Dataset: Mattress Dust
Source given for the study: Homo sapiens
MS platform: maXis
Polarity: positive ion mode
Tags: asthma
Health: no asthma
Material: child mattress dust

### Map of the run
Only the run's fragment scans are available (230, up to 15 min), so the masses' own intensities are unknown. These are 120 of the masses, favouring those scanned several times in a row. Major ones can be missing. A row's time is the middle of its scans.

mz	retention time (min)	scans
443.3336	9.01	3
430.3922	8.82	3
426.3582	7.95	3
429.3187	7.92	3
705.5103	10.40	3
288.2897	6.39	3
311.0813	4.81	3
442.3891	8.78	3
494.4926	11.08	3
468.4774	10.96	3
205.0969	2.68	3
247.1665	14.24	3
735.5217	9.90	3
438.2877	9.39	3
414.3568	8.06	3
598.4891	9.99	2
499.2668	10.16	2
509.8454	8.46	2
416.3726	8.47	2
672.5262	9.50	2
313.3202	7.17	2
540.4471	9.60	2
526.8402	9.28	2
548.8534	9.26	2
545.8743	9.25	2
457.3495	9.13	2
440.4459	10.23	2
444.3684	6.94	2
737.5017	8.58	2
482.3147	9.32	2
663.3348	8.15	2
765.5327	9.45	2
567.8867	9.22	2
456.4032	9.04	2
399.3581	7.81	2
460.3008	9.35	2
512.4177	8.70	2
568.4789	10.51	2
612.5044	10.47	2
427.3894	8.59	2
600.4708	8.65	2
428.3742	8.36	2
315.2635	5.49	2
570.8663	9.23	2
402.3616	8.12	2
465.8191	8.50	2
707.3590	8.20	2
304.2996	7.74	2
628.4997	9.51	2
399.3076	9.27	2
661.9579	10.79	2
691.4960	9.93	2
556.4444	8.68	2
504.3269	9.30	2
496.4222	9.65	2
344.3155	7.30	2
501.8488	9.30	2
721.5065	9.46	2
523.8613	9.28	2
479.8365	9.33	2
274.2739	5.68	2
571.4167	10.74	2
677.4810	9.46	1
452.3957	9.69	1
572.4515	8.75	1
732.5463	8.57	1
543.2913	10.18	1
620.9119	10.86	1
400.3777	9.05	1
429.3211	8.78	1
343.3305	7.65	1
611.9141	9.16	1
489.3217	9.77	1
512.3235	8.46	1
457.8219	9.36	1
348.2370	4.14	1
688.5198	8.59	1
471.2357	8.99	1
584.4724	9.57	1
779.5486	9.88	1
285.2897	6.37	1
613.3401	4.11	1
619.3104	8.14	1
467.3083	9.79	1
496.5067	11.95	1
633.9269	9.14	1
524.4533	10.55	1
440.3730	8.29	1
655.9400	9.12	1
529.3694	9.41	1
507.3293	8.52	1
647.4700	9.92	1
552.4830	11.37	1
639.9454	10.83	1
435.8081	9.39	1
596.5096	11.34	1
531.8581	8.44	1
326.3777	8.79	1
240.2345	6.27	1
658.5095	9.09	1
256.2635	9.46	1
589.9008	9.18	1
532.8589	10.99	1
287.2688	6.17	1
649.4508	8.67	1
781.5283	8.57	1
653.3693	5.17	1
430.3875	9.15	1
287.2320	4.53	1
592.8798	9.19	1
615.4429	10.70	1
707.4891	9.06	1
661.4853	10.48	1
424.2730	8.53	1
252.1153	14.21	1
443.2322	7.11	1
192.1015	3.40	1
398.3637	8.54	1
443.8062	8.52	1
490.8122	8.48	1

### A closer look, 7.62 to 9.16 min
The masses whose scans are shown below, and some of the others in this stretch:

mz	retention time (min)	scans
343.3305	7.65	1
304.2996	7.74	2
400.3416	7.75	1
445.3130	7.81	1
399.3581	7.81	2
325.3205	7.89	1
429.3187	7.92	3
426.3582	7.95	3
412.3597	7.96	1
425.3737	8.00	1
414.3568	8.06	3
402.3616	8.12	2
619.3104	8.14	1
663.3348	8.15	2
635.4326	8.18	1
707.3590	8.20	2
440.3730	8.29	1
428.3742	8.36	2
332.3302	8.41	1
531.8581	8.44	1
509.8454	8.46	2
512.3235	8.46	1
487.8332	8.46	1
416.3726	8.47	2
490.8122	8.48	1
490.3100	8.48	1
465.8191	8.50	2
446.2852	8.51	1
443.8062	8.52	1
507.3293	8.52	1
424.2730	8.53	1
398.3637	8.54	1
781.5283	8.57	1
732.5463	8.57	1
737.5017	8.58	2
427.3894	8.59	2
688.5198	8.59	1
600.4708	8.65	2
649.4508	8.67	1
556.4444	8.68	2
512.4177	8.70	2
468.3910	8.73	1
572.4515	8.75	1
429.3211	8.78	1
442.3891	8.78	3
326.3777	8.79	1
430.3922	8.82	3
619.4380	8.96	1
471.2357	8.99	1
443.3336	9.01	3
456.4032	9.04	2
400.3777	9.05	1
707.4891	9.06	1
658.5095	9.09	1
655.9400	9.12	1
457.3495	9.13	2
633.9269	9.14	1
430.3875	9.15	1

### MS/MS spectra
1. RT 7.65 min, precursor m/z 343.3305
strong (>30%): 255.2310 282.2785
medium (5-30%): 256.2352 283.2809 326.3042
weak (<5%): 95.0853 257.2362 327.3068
Ion C20H43N2O2+, likely [M+H]+ of C20H42N2O2; structure open.
Fragment ions:
- 255.2310 C16H31O2+ (loss of C4H12N2)
- 282.2785 C18H36NO+ (loss of C2H7NO)
- 326.3042 C20H40NO2+ (loss of NH3)

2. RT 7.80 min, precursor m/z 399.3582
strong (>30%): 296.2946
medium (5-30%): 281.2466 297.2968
[M+H]+ of C23H46N2O3; probably pendecamaine, CCCCCCCCCCCCCCCC(=O)NCCC[N+](C)(C)CC(=O)[O-] or a near isomer.
Fragment ions:
- 281.2466 C18H33O2+
- 296.2946 C19H38NO+

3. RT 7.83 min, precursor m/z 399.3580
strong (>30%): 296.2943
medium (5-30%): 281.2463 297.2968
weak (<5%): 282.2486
[M+H]+ of C23H46N2O3; probably pendecamaine, CCCCCCCCCCCCCCCC(=O)NCCC[N+](C)(C)CC(=O)[O-] or a near isomer.
Fragment ions:
- 281.2463 C18H33O2+
- 296.2943 C19H38NO+

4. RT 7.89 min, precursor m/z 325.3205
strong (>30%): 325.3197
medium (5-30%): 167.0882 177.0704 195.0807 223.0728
Ion formula C20H41N2O+; adduct and structure open. This scan alone may not settle the call.

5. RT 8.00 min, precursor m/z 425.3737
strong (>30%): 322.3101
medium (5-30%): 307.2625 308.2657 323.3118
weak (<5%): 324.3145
Tentatively CCCCCCCCC=CCCCCCCCC(=O)NCCC[N+](C)(C)CC(=O)[O-] or a related isomer (C25H48N2O3, [M+H]+).
Fragment ions:
- 307.2625 C20H35O2+
- 322.3101 C21H40NO+

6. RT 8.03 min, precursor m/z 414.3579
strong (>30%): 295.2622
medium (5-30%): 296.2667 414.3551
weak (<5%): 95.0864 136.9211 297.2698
Best ion formula, uncertain: C24H48NO4+.
Fragment ions:
- 295.2622 C19H35O2+
- 414.3551 precursor
Structure candidates for C24H48NO4 [M]+, most likely first:
- 2-(3-acetyloxyheptadecanoyloxy)ethyl-trimethylazanium, CCCCCCCCCCCCCCC(CC(=O)OCC[N+](C)(C)C)OC(C)=O (0.12)
- other (0.88)

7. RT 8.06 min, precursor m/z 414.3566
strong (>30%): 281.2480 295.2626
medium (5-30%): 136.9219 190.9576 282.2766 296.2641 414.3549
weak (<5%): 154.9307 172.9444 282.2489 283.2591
Best ion formula, uncertain: C24H48NO4+.
Fragment ions:
- 281.2480 C18H33O2+
- 282.2766 C18H36NO+
- 295.2626 C19H35O2+
- 414.3549 precursor
Structure candidates for C24H48NO4 [M]+, most likely first:
- 2-(3-acetyloxyheptadecanoyloxy)ethyl-trimethylazanium, CCCCCCCCCCCCCCC(CC(=O)OCC[N+](C)(C)C)OC(C)=O (0.12)
- other (0.88)

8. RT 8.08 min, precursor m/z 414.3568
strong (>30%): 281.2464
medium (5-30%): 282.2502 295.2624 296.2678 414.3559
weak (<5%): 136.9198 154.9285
Best ion formula, uncertain: C24H48NO4+.
Fragment ions:
- 281.2464 C18H33O2+
- 295.2624 C19H35O2+
- 414.3559 precursor
Structure candidates for C24H48NO4 [M]+, most likely first:
- 2-(3-acetyloxyheptadecanoyloxy)ethyl-trimethylazanium, CCCCCCCCCCCCCCC(CC(=O)OCC[N+](C)(C)C)OC(C)=O (0.13)
- CCCCCCCCCCCCCC(CC(=O)OCC[N+](C)(C)C)OC(=O)CC (0.05)
- other (0.82)

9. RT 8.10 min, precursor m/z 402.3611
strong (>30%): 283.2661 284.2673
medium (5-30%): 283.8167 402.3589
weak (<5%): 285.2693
Tentatively 2-hexadecanoyloxyethyl-bis(2-hydroxyethyl)-methylazanium, CCCCCCCCCCCCCCCC(=O)OCC[N+](C)(CCO)CCO or a related isomer (C23H48NO4, [M]+).
Fragment ions:
- 283.2661 C18H35O2+
- 402.3589 precursor

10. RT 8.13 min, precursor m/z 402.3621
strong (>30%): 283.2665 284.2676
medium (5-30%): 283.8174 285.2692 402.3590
Best ion formula, uncertain: C23H48NO4+. Some main peaks are unassigned, so the spectrum may be mixed.

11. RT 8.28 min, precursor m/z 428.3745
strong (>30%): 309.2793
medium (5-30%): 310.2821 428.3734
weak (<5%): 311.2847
Tentatively CCCCCCCCC=CCCCCCCCC(=O)OCC[N+](C)(CCO)CCO or a related isomer (C25H50NO4, [M]+).
Fragment ions:
- 309.2793 C20H37O2+
- 428.3734 precursor

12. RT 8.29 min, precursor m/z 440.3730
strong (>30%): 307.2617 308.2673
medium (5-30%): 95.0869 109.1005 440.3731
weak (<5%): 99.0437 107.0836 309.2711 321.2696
Best ion formula, uncertain: C26H50NO4+.
Fragment ions:
- 95.0869 C7H11+
- 99.0437 C5H7O2+
- 107.0836 C8H11+
- 109.1005 C8H13+
- 307.2617 C20H35O2+
- 440.3731 precursor
Structure candidates for C26H50NO4 [M]+, most likely first:
- CCCCCC=CCC=CCCCCCCCC(=O)OCC[N+](C)(C)CCOCCO (in silico) (0.17)
- other (0.83)

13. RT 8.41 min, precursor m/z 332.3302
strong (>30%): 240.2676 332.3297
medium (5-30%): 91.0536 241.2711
Tentatively dodecyl-[(4-ethylphenyl)methyl]-dimethylazanium, CCCCCCCCCCCC[N+](C)(C)Cc1ccc(CC)cc1 or a related isomer (C23H42N, [M]+). This scan alone may not settle the call.
Fragment ions:
- 91.0536 C7H7+
- 240.2676 C16H34N+ (loss of C7H8)
- 332.3297 precursor

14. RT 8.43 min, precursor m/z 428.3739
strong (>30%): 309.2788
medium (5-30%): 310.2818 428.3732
Tentatively CCCCCCCCC=CCCCCCCCC(=O)OCC[N+](C)(CCO)CCO or a related isomer (C25H50NO4, [M]+).
Fragment ions:
- 309.2788 C20H37O2+
- 428.3732 precursor

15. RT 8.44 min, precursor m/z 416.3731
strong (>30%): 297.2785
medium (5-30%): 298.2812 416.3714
Best ion formula, uncertain: C24H50NO4+.
Fragment ions:
- 297.2785 C19H37O2+
- 416.3714 precursor
Structure candidates for C24H50NO4 [M]+, most likely first:
- CCCCCCCCCCCCCCCCC(=O)OCC[N+](C)(CCO)CCO (in silico) (0.11)
- other (0.89)

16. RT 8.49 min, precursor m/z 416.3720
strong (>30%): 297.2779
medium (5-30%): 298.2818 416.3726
Best ion formula, uncertain: C24H50NO4+.
Fragment ions:
- 297.2779 C19H37O2+
- 416.3726 precursor
Structure candidates for C24H50NO4 [M]+, most likely first:
- CCCCCCCCCCCCCCCCC(=O)OCC[N+](C)(CCO)CCO (in silico) (0.11)
- other (0.89)

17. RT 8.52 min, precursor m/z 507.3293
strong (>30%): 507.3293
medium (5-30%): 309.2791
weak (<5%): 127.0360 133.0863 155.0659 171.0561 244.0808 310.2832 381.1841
Ion formula C29H47O7+; adduct and structure open. This scan alone may not settle the call.
Fragment ions:
- 309.2791 C20H37O2+
- 507.3293 precursor
Structure candidates for C29H46O7 [M+H]+, most likely first:
- CCCCCCCC(=O)OC1CCC2(C)OC2C(O)C2=C(C)C(=O)OC2(OC)CC(C)=CCCC1C (0.40)
- other (0.60)

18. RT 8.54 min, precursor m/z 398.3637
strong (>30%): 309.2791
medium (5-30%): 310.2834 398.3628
Tentatively CCCCCCCCC=CCCCCCCCC(=O)OCC[N+](C)(C)CCO or a related isomer (C24H48NO3, [M]+).
Fragment ions:
- 309.2791 C20H37O2+ (loss of C4H11NO)
- 398.3628 precursor

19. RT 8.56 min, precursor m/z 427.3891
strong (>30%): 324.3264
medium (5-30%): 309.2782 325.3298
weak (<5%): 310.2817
Tentatively carboxymethyl-dimethyl-[3-(octadecanoylamino)propyl]azanium, CCCCCCCCCCCCCCCCCC(=O)NCCC[N+](C)(C)CC(=O)[O-] or a related isomer (C25H50N2O3, [M+H]+).
Fragment ions:
- 309.2782 C20H37O2+
- 324.3264 C21H42NO+

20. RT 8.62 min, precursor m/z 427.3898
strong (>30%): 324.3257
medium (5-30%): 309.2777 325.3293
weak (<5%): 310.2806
Tentatively carboxymethyl-dimethyl-[3-(octadecanoylamino)propyl]azanium, CCCCCCCCCCCCCCCCCC(=O)NCCC[N+](C)(C)CC(=O)[O-] or a related isomer (C25H50N2O3, [M+H]+).
Fragment ions:
- 309.2777 C20H37O2+
- 324.3257 C21H42NO+

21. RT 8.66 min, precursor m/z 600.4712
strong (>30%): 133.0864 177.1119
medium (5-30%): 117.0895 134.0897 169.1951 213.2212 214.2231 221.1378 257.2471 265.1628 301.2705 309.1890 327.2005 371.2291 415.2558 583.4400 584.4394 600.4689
Tentatively Polidocanol, CCCCCCCCCCCCOCCOCCOCCOCCOCCOCCOCCOCCOCCO or a related isomer (C30H62O10, [M+NH4]+). Likely class: Organooxygen compounds.
Fragment ions:
- 117.0895 C6H13O2+
- 133.0864 C6H13O3+
- 169.1951 C12H25+
- 213.2212 C14H29O+
- 221.1378 C10H21O5+
- 257.2471 C16H33O2+
- 265.1628 C12H25O6+
- 301.2705 C18H37O3+
- 309.1890 C14H29O7+
- 327.2005 C14H31O8+
- 371.2291 C16H35O9+
- 415.2558 C18H39O10+
- 583.4400 C30H63O10+ (loss of NH3)
- 584.4394 C29H62NO10+ (loss of CH4)
- 600.4689 precursor

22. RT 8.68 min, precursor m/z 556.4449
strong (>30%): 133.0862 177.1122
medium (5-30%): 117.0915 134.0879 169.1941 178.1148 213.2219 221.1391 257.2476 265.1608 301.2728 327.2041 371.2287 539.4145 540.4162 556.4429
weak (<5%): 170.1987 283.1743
Tentatively Octaethylene glycol monododecyl ether, CCCCCCCCCCCCOCCOCCOCCOCCOCCOCCOCCOCCO or a related isomer (C28H58O9, [M+NH4]+).
Fragment ions:
- 117.0915 C6H13O2+
- 133.0862 C6H13O3+
- 169.1941 C12H25+
- 213.2219 C14H29O+
- 221.1391 C10H21O5+
- 257.2476 C16H33O2+
- 283.1743 C12H27O7+
- 301.2728 C18H37O3+
- 327.2041 C14H31O8+
- 371.2287 C16H35O9+
- 539.4145 C28H59O9+ (loss of NH3)
- 556.4429 precursor

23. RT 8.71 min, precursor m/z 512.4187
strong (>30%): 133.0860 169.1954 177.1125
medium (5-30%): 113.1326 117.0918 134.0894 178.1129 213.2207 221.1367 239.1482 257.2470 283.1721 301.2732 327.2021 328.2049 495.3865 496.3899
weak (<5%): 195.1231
Tentatively Dodecylheptaglycol, CCCCCCCCCCCCOCCOCCOCCOCCOCCOCCOCCO or a related isomer (C26H54O8, [M+NH4]+). Likely class: Organooxygen compounds.
Fragment ions:
- 113.1326 C8H17+
- 117.0918 C6H13O2+
- 133.0860 C6H13O3+
- 169.1954 C12H25+
- 195.1231 C8H19O5+
- 213.2207 C14H29O+
- 221.1367 C10H21O5+
- 239.1482 C10H23O6+
- 257.2470 C16H33O2+
- 283.1721 C12H27O7+
- 327.2021 C14H31O8+
- 495.3865 C26H55O8+ (loss of NH3)

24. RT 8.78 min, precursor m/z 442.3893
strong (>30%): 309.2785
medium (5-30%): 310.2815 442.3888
Best ion formula, uncertain: C26H52NO4+. This scan alone may not settle the call.
Fragment ions:
- 309.2785 C20H37O2+
- 442.3888 precursor

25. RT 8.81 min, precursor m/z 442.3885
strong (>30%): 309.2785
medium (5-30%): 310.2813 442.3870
Best ion formula, uncertain: C26H52NO4+. This scan alone may not settle the call.
Fragment ions:
- 309.2785 C20H37O2+
- 442.3870 precursor

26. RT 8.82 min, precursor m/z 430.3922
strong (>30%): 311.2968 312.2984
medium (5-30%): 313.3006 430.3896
Tentatively bis(2-hydroxyethyl)-methyl-(2-octadecanoyloxyethyl)azanium, CCCCCCCCCCCCCCCCCC(=O)OCC[N+](C)(CCO)CCO or a related isomer (C25H52NO4, [M]+).
Fragment ions:
- 311.2968 C20H39O2+
- 430.3896 precursor

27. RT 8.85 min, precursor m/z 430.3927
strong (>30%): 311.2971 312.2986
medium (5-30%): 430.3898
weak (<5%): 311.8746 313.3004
Tentatively bis(2-hydroxyethyl)-methyl-(2-octadecanoyloxyethyl)azanium, CCCCCCCCCCCCCCCCCC(=O)OCC[N+](C)(CCO)CCO or a related isomer (C25H52NO4, [M]+).
Fragment ions:
- 311.2971 C20H39O2+
- 430.3898 precursor

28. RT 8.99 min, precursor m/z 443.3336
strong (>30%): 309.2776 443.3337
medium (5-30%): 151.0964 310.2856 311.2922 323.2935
Ion C23H48NaO6+, likely [M+Na]+ of C23H48O6; structure open. Another ion of the same compound would help confirm this.
Fragment ions:
- 151.0964 C6H15O4+
- 311.2922 C20H39O2+
- 443.3337 precursor

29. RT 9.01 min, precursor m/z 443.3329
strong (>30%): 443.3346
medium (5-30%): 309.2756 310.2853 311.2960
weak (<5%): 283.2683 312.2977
Ion C23H48NaO6+, likely [M+Na]+ of C23H48O6; structure open. Another ion of the same compound would help confirm this.
Fragment ions:
- 311.2960 C20H39O2+
- 443.3346 precursor

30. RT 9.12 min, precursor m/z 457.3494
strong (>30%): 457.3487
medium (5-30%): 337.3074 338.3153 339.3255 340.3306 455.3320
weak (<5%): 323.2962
Tentative formulas, best first: C26H49O6+ 0.26. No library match.

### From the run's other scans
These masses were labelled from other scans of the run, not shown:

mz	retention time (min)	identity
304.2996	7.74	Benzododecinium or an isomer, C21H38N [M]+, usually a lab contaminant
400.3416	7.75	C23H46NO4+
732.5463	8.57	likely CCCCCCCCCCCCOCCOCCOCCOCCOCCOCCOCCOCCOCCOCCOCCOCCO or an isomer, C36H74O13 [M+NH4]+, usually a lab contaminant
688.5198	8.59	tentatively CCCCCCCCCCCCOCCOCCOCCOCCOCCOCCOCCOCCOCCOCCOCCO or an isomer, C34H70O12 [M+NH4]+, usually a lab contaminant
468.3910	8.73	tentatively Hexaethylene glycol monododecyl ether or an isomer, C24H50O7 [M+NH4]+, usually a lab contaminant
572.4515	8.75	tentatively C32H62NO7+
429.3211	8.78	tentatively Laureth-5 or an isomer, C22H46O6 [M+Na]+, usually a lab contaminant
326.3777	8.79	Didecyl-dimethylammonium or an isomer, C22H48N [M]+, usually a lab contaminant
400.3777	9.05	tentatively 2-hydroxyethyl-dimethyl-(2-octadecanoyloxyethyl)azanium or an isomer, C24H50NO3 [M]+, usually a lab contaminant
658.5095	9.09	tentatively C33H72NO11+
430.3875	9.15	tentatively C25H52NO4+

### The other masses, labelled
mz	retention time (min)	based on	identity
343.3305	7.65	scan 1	probably C20H42N2O2 [M+H]+
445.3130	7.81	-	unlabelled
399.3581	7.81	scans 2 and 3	likely pendecamaine or an isomer, C23H46N2O3 [M+H]+, usually a lab contaminant
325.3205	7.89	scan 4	probably C20H41N2O+
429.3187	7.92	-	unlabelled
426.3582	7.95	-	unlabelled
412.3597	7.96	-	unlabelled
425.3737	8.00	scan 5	tentatively CCCCCCCCC=CCCCCCCCC(=O)NCCC[N+](C)(C)CC(=O)[O-] or an isomer, C25H48N2O3 [M+H]+, usually a lab contaminant
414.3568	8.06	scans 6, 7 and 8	tentatively C24H48NO4+
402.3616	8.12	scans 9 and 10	tentatively 2-hexadecanoyloxyethyl-bis(2-hydroxyethyl)-methylazanium or an isomer, C23H48NO4 [M]+, usually a lab contaminant
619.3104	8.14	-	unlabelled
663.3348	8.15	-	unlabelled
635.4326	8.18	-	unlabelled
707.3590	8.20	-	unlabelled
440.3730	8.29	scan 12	tentatively C26H50NO4+
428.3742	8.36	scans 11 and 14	tentatively CCCCCCCCC=CCCCCCCCC(=O)OCC[N+](C)(CCO)CCO or an isomer, C25H50NO4 [M]+, usually a lab contaminant
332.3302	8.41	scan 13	tentatively dodecyl-[(4-ethylphenyl)methyl]-dimethylazanium or an isomer, C23H42N [M]+, usually a lab contaminant
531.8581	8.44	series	probably a PEG-type polymer or detergent, one of a series with steps of C2H4O
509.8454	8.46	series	probably a PEG-type polymer or detergent, one of a series with steps of C2H4O
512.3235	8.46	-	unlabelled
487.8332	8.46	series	probably a PEG-type polymer or detergent, one of a series with steps of C2H4O
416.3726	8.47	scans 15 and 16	tentatively C24H50NO4+
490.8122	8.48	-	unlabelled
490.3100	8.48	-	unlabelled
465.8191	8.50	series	probably a PEG-type polymer or detergent, one of a series with steps of C2H4O
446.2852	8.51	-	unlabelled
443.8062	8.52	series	probably a PEG-type polymer or detergent, one of a series with steps of C2H4O
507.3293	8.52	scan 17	probably C29H47O7+
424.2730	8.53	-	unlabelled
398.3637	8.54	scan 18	tentatively CCCCCCCCC=CCCCCCCCC(=O)OCC[N+](C)(C)CCO or an isomer, C24H48NO3 [M]+, usually a lab contaminant
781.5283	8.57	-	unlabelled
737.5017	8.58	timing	probably [M+Na]+ of the molecule that gives 732.5463 (C36H74O13), usually a lab contaminant
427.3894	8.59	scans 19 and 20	tentatively carboxymethyl-dimethyl-[3-(octadecanoylamino)propyl]azanium or an isomer, C25H50N2O3 [M+H]+, usually a lab contaminant
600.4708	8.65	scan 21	tentatively Polidocanol or an isomer, C30H62O10 [M+NH4]+, usually a lab contaminant
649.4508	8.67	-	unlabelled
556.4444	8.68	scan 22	tentatively Octaethylene glycol monododecyl ether or an isomer, C28H58O9 [M+NH4]+, usually a lab contaminant
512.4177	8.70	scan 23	tentatively Dodecylheptaglycol or an isomer, C26H54O8 [M+NH4]+, usually a lab contaminant
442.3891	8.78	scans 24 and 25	tentatively C26H52NO4+
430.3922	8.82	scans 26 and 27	tentatively bis(2-hydroxyethyl)-methyl-(2-octadecanoyloxyethyl)azanium or an isomer, C25H52NO4 [M]+, usually a lab contaminant
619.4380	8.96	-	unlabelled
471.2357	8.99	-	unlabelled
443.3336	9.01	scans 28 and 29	probably C23H48O6 [M+Na]+
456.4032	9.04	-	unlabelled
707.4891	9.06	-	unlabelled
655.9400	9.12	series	probably a PEG-type polymer or detergent, one of a series with steps of C2H4O
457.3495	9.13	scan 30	unlabelled
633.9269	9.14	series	probably a PEG-type polymer or detergent, one of a series with steps of C2H4O

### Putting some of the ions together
- At 8.57 min, 2 masses probably come from one molecule, likely CCCCCCCCCCCCOCCOCCOCCOCCOCCOCCOCCOCCOCCOCCOCCOCCO or an isomer (C36H74O13), usually a lab contaminant: 732.5463 [M+NH4]+ and 737.5017 [M+Na]+.